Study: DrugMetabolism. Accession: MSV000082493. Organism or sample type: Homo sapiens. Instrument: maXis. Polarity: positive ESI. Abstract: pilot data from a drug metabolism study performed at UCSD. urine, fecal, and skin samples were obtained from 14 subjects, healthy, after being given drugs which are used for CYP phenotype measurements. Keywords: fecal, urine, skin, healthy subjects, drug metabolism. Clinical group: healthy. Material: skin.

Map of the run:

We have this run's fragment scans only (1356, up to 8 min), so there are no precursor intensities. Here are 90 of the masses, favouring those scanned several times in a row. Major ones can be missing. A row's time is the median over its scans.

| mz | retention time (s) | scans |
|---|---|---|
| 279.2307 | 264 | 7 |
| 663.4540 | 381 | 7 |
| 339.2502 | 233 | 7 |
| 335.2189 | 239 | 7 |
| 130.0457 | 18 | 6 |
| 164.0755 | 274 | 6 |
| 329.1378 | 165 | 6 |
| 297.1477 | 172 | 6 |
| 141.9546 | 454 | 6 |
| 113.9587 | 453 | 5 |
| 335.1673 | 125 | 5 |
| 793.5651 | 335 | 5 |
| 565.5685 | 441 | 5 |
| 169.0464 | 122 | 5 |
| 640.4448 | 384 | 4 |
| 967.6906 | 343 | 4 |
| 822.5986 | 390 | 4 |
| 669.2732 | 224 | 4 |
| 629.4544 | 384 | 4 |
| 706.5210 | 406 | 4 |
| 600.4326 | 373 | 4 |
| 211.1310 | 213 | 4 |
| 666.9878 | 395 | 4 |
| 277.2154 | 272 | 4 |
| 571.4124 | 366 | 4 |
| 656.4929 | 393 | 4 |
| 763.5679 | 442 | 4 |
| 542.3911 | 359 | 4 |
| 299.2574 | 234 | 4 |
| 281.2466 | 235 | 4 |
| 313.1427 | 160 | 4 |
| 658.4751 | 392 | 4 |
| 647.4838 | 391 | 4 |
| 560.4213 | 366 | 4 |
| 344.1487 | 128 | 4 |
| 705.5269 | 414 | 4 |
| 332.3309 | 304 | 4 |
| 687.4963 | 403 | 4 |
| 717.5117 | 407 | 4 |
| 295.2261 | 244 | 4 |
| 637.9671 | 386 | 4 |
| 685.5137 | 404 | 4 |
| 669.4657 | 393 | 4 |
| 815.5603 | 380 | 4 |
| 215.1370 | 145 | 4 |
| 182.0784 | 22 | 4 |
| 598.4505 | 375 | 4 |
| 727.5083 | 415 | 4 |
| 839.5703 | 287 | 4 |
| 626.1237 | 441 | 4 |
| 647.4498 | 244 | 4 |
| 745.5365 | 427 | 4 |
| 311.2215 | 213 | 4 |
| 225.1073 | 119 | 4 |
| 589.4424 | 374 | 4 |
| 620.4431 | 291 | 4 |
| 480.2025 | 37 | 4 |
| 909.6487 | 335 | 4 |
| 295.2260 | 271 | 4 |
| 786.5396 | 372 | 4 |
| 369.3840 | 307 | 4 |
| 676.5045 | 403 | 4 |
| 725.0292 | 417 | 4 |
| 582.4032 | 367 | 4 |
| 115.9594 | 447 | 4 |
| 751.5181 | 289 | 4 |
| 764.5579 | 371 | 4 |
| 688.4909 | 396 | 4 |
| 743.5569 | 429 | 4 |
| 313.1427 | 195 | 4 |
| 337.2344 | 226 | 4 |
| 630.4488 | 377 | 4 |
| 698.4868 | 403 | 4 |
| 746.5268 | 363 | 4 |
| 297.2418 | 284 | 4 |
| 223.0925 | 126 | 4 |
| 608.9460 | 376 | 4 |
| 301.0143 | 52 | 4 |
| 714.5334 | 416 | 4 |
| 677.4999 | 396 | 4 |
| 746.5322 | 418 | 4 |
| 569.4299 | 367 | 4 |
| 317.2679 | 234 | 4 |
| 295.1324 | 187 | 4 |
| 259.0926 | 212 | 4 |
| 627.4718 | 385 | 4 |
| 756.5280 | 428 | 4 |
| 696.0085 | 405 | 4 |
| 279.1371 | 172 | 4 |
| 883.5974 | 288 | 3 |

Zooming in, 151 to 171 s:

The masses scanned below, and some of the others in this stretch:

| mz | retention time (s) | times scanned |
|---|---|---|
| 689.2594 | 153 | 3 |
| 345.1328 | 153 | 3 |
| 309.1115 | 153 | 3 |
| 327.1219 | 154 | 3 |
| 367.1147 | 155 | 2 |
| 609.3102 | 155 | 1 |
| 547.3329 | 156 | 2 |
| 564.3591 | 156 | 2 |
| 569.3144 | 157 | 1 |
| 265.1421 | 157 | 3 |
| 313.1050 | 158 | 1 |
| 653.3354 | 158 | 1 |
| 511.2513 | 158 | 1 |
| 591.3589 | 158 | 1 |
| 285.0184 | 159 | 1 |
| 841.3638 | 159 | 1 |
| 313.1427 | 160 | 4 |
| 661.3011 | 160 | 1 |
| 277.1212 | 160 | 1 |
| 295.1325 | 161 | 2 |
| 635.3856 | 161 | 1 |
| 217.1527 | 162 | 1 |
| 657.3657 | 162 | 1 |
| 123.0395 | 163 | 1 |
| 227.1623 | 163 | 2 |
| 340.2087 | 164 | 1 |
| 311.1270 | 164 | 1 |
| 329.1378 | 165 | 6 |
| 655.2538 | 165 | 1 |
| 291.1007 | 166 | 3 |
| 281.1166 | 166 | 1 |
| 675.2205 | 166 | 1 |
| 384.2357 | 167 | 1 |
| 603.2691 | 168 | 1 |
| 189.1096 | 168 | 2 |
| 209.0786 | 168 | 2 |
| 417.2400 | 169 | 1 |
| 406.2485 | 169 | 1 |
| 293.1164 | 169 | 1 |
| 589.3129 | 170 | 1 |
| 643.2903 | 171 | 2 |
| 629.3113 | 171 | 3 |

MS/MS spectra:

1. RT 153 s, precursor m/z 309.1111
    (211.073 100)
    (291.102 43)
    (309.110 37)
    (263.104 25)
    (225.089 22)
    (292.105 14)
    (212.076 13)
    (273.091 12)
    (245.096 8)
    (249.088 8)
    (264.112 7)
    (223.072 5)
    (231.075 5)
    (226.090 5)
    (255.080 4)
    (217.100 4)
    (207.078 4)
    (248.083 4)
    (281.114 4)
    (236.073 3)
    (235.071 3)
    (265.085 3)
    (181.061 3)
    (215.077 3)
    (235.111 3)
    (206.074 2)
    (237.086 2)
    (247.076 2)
Ion C19H17O4+, likely [M+H]+ of C19H16O4; structure open. Confidence 0.84.
Possible structures for C19H16O4 [M+H]+ (probability):
0.13 O=C1C=Cc2ccc(O)c(c2)-c2cc(ccc2O)CCC(=O)C1 (in silico)
0.04 O=C1C=CC(=O)Cc2ccc(O)c(c2)-c2cc(ccc2O)CC1 (in silico)
0.83 something else
Peak formulas, by exact mass:
211.073: C14H11O2+ loss of C5H6O2
217.100: C17H13+ loss of C2H4O4
223.072: C15H11O2+ loss of C4H6O2
225.089: C15H13O2+ loss of C4H4O2
245.096: C18H13O+ loss of CH2O2 + H2O
249.088: C17H13O2+ loss of C2H4O2
255.080: C19H11O+ loss of 3 H2O
263.104: C18H15O2+ loss of CH2O2
273.091: C19H13O2+ loss of 2 H2O
291.102: C19H15O3+ loss of H2O
309.110: C19H17O4+ (precursor)

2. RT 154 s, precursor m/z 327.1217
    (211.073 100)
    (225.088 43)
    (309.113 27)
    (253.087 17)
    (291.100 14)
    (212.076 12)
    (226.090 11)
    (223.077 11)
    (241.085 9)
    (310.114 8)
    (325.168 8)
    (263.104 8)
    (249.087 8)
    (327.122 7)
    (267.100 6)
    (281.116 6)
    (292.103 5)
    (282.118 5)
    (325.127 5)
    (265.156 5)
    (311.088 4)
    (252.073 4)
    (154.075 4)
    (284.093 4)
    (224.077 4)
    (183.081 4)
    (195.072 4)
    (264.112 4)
Ion C19H19O5+, likely [M+H]+ of C19H18O5; structure open. Confidence 0.84.
Possible structures for C19H18O5 [M+H]+ (probability):
0.11 O=C1CCc2ccc(O)c(c2)-c2cc(ccc2O)CCC(=O)C1O
0.89 something else
Peak formulas, by exact mass:
211.073: C14H11O2+
225.088: C15H13O2+
241.085: C15H13O3+ loss of C4H6O2
253.087: C16H13O3+ loss of C3H6O2
263.104: C18H15O2+ loss of CH2O2 + H2O
267.100: C17H15O3+ loss of C2H4O2
281.116: C18H17O3+ loss of CH2O2
291.100: C19H15O3+ loss of 2 H2O
309.113: C19H17O4+ loss of H2O
311.088: C18H15O5+ loss of CH4
327.122: C19H19O5+ (precursor)

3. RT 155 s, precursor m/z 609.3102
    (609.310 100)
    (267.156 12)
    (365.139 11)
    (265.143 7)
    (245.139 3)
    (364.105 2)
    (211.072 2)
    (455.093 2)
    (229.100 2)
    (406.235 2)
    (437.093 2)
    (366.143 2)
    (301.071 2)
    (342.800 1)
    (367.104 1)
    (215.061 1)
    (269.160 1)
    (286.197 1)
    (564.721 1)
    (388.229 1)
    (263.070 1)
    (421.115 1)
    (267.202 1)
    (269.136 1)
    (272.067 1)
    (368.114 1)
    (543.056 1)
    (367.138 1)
Ion C26H50NaO14+, likely [M+Na]+ of C26H50O14; structure open. This ion alone may not settle the call. Confidence 0.84.
Peak formulas, by exact mass:
229.100: C18H13+
245.139: C12H21O5+
265.143: C15H21O4+
301.071: C16H13O6+
367.104: C10H23O14+
609.310: C26H50NaO14+ (precursor)

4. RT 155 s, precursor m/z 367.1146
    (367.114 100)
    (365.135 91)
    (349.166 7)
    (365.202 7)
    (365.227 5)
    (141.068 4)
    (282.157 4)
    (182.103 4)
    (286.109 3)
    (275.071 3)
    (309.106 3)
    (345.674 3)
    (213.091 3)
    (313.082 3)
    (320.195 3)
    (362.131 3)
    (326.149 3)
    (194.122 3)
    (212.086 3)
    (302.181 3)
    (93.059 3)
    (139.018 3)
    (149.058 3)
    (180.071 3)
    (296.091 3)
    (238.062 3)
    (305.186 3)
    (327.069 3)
Tentative composition C19H20NaO6+. This ion alone may not settle the call.

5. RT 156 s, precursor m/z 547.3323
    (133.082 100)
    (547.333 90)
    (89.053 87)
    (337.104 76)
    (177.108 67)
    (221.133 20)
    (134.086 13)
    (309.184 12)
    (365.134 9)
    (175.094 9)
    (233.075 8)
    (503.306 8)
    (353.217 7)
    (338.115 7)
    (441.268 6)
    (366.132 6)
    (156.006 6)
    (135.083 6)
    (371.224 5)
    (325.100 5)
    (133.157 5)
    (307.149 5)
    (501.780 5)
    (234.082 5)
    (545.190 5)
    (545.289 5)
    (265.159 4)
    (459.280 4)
Tentative composition C24H51O13+. A better scan would help confirm this. Some main peaks are unassigned, so the spectrum may be mixed.

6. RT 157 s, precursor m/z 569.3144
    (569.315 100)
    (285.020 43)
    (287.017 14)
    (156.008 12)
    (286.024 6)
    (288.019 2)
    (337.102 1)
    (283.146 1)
[M+Na]+ of C24H50O13, probably dodecaethylene glycol, OCCOCCOCCOCCOCCOCCOCCOCCOCCOCCOCCOCCO. This ion alone may not settle the call. Confidence 0.79.

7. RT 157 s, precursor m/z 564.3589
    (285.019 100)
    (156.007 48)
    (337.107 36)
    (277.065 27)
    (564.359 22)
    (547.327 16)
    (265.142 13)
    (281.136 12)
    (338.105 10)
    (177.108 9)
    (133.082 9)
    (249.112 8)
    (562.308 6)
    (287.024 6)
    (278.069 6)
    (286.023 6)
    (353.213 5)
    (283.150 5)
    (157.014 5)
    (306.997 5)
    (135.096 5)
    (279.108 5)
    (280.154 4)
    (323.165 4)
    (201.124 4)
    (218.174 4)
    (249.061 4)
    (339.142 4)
Elutes with scan 6, and together they fit one molecule, C24H50O13, as [M+Na]+ there and [M+NH4]+ here. The ion is then C24H54NO13+.

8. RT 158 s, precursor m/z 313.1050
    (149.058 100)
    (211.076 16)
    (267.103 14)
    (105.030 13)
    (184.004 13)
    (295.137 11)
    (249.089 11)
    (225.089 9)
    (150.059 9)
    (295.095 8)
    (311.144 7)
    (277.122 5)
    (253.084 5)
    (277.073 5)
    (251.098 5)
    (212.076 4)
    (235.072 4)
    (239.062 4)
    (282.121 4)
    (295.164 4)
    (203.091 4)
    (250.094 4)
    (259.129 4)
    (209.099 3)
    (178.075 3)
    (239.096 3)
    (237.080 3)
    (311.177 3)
Ion C18H17O5+, likely [M+H]+ of C18H16O5; structure open. Confidence 0.74.
Peak formulas, by exact mass:
149.058: C9H9O2+
211.076: C14H11O2+
225.089: C15H13O2+ loss of C3H4O3
235.072: C16H11O2+ loss of C2H6O3
249.089: C17H13O2+ loss of CH2O2 + H2O
253.084: C16H13O3+ loss of C2H4O2
267.103: C17H15O3+ loss of CH2O2
295.095: C18H15O4+ loss of H2O

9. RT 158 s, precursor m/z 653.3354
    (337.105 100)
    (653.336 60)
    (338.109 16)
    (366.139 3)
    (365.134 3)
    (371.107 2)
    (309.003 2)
Ion C28H54NaO15+, likely [M+Na]+ of C28H54O15; structure open. This ion alone may not settle the call. Confidence 0.73.

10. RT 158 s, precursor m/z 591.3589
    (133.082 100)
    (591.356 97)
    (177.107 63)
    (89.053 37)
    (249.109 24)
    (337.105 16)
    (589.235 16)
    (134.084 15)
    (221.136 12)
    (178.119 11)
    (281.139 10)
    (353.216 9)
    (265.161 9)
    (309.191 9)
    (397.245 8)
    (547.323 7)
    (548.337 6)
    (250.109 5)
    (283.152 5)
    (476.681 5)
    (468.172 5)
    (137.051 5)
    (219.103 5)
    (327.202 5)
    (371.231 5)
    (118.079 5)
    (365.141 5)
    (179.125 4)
The ion is C26H55O14+. A better scan would help confirm this. Some main peaks are unassigned, so the spectrum may be mixed.

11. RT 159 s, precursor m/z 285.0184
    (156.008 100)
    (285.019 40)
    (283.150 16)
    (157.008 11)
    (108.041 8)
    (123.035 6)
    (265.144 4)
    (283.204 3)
[M+H]+ of C10H9ClN4O2S, probably Sulfachloropyridazine, Nc1ccc(S(=O)(=O)Nc2ccc(Cl)nn2)cc1. Confidence 0.76.
Possible structures for C10H9ClN4O2S [M+H]+ (probability):
0.76 Sulfachloropyridazine, Nc1ccc(S(=O)(=O)Nc2ccc(Cl)nn2)cc1
0.15 Sulfaclozine, Nc1ccc(S(=O)(=O)Nc2cncc(Cl)n2)cc1
0.09 something else

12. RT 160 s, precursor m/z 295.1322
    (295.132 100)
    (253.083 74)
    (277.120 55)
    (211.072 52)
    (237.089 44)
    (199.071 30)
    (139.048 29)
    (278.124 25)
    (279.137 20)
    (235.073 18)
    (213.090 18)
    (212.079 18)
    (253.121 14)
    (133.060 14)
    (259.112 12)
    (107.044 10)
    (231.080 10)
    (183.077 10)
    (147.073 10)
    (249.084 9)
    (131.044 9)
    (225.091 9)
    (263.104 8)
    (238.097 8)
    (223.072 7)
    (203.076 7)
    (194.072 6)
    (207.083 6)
Ion C19H19O3+, likely [M+H]+ of C19H18O3; structure open. Confidence 0.86.
Possible structures for C19H18O3 [M+H]+ (probability):
0.06 O=C1C=CCCc2ccc(O)c(c2)-c2cc(ccc2O)CC1
0.06 O=C1C=CCCCc2ccc(O)c(c2)-c2cc(ccc2O)C1
0.04 O=C1C=CCc2ccc(O)c(c2)-c2cc(ccc2O)CCC1
0.84 something else
Peak formulas, by exact mass:
211.072: C14H11O2+ loss of C5H8O
213.090: C14H13O2+ loss of C5H6O
225.091: C15H13O2+ loss of C4H6O
231.080: C17H11O+
235.073: C16H11O2+ loss of C3H8O
237.089: C16H13O2+ loss of C3H6O
253.083: C16H13O3+ loss of C3H6
253.121: C17H17O2+ loss of C2H2O
259.112: C19H15O+ loss of 2 H2O
263.104: C18H15O2+ loss of CH4O
277.120: C19H17O2+ loss of H2O
295.132: C19H19O3+ (precursor)

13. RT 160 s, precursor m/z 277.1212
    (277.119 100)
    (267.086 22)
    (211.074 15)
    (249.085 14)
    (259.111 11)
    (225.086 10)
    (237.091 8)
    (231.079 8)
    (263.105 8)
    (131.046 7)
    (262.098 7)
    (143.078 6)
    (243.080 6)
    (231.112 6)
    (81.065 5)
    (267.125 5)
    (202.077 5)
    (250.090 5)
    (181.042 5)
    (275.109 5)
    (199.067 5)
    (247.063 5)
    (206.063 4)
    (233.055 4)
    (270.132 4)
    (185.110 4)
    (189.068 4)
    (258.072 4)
Losses from the precursor: H2O to 259.111, C2H6O to 231.079. No confident formula. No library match.

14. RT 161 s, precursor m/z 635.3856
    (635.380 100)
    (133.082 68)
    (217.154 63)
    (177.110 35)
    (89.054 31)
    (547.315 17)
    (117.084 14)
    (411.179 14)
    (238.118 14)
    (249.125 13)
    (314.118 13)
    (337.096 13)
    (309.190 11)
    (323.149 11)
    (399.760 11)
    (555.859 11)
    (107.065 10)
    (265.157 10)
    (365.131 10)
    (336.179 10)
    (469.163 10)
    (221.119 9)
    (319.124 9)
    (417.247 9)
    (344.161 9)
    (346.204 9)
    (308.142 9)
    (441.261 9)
Tentative composition C28H59O15+.

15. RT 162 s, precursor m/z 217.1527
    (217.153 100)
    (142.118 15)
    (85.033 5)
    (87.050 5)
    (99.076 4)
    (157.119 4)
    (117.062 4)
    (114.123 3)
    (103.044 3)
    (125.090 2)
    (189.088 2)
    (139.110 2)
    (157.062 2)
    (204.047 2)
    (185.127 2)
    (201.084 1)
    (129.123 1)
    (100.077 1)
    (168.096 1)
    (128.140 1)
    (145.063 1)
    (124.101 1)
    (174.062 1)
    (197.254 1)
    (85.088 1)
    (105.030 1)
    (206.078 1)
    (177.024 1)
Ion C10H21N2O3+, likely [M+H]+ of C10H20N2O3; structure open.

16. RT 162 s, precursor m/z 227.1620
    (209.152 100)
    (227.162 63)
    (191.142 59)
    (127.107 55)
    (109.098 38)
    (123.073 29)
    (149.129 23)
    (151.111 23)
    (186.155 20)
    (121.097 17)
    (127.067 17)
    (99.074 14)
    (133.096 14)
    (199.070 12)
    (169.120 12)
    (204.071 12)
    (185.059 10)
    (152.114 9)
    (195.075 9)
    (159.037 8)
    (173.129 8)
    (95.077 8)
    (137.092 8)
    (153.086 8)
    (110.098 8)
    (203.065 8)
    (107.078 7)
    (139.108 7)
Ion C13H23O3+, likely [M+H]+ of C13H22O3; structure open. Some main peaks are unassigned, so the spectrum may be mixed.

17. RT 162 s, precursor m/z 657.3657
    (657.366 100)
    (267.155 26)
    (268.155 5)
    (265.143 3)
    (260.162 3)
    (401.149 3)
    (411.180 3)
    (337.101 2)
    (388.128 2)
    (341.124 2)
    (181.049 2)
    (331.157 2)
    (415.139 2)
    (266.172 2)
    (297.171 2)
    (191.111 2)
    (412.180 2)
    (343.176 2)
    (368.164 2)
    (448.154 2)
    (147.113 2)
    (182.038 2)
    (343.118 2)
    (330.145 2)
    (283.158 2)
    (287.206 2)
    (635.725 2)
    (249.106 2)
[M+Na]+ of C28H58O15, probably HO-PEG14-OH, OCCOCCOCCOCCOCCOCCOCCOCCOCCOCCOCCOCCOCCOCCO. This ion alone may not settle the call. Confidence 0.76.
Peak formulas, by exact mass:
181.049: C9H9O4+
265.143: C15H21O4+
297.171: C16H25O5+
331.157: C12H27O10+
341.124: C16H21O8+
343.176: C17H27O7+
411.180: C15H32NaO11+
415.139: C13H28NaO13+
657.366: C28H58NaO15+ (precursor)

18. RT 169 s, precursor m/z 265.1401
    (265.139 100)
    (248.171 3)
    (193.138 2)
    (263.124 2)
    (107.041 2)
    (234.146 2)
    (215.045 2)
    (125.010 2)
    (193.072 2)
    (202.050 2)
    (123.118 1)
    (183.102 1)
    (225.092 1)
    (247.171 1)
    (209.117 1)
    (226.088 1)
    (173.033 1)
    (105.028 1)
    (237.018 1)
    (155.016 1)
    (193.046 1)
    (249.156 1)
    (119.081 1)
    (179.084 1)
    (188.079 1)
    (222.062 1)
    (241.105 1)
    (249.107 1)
Tentative composition C15H21O4+. A better scan would help confirm this.

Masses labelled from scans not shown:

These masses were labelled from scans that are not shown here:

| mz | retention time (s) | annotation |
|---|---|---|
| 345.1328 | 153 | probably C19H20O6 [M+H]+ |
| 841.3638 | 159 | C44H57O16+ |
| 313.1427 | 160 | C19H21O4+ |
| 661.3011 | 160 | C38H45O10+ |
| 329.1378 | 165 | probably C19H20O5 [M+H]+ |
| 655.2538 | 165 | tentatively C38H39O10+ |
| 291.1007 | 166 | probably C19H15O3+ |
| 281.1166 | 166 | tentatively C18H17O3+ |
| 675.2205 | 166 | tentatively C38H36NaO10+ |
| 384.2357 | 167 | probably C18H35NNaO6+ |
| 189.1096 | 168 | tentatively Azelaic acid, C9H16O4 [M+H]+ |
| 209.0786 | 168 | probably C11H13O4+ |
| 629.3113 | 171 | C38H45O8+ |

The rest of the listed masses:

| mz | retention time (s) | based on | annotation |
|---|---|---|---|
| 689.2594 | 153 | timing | probably [2M+H]+ of the molecule that gives 345.1328 (C19H20O6) |
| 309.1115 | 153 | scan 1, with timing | probably [M+H-2H2O]+ of the molecule that gives 345.1328 (C19H20O6) |
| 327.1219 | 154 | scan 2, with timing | probably [M+H-H2O]+ of the molecule that gives 345.1328 (C19H20O6) |
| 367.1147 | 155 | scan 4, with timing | probably [M+Na]+ of the molecule that gives 345.1328 (C19H20O6) |
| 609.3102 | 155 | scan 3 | probably C26H50O14 [M+Na]+ |
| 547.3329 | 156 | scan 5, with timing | probably [M+H]+ of the molecule that gives 569.3144 (likely dodecaethylene glycol), usually a lab contaminant |
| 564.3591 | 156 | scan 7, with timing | probably [M+NH4]+ of the molecule that gives 569.3144 (likely dodecaethylene glycol), usually a lab contaminant |
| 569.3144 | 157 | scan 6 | likely dodecaethylene glycol, C24H50O13 [M+Na]+, usually a lab contaminant |
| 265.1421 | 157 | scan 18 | tentatively C15H21O4+ |
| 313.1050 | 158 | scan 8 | probably C18H16O5 [M+H]+ |
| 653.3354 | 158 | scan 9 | probably C28H54O15 [M+Na]+ |
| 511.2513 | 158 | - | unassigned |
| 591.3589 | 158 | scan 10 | probably C26H55O14+ (the spectrum may be mixed) |
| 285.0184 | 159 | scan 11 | likely Sulfachloropyridazine, C10H9ClN4O2S [M+H]+, often an added standard |
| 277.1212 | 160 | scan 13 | unassigned |
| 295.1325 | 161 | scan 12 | probably C19H18O3 [M+H]+ |
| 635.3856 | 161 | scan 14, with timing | probably [M+H]+ of the molecule that gives 657.3657 (likely HO-PEG14-OH), usually a lab contaminant |
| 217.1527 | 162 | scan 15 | probably C10H20N2O3 [M+H]+ |
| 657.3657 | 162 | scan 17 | likely HO-PEG14-OH, C28H58O15 [M+Na]+, usually a lab contaminant |
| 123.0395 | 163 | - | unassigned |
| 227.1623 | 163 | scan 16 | probably C13H22O3 [M+H]+ (the spectrum may be mixed) |
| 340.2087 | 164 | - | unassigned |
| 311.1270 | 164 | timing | probably [M+H-H2O]+ of the molecule that gives 329.1378 (C19H20O5) |
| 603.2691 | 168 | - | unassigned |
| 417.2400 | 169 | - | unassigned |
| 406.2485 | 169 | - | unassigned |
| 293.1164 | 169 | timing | probably [M+H-2H2O]+ of the molecule that gives 329.1378 (C19H20O5) |
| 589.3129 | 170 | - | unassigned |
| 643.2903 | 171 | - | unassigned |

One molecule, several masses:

- At 153 s, 5 masses probably come from one molecule, C19H20O6: 345.1328 [M+H]+, 367.1147 [M+Na]+, 327.1219 [M+H-H2O]+, 309.1115 [M+H-2H2O]+ and 689.2594 [2M+H]+.
- At 157 s, 3 masses probably come from one molecule, likely dodecaethylene glycol (C24H50O13), usually a lab contaminant: 569.3144 [M+Na]+, 547.3329 [M+H]+ and 564.3591 [M+NH4]+.
- At 162 s, 2 masses probably come from one molecule, likely HO-PEG14-OH (C28H58O15), usually a lab contaminant: 657.3657 [M+Na]+ and 635.3856 [M+H]+.
- At 165 s, 3 masses probably come from one molecule, C19H20O5: 329.1378 [M+H]+, 311.1270 [M+H-H2O]+ and 293.1164 [M+H-2H2O]+.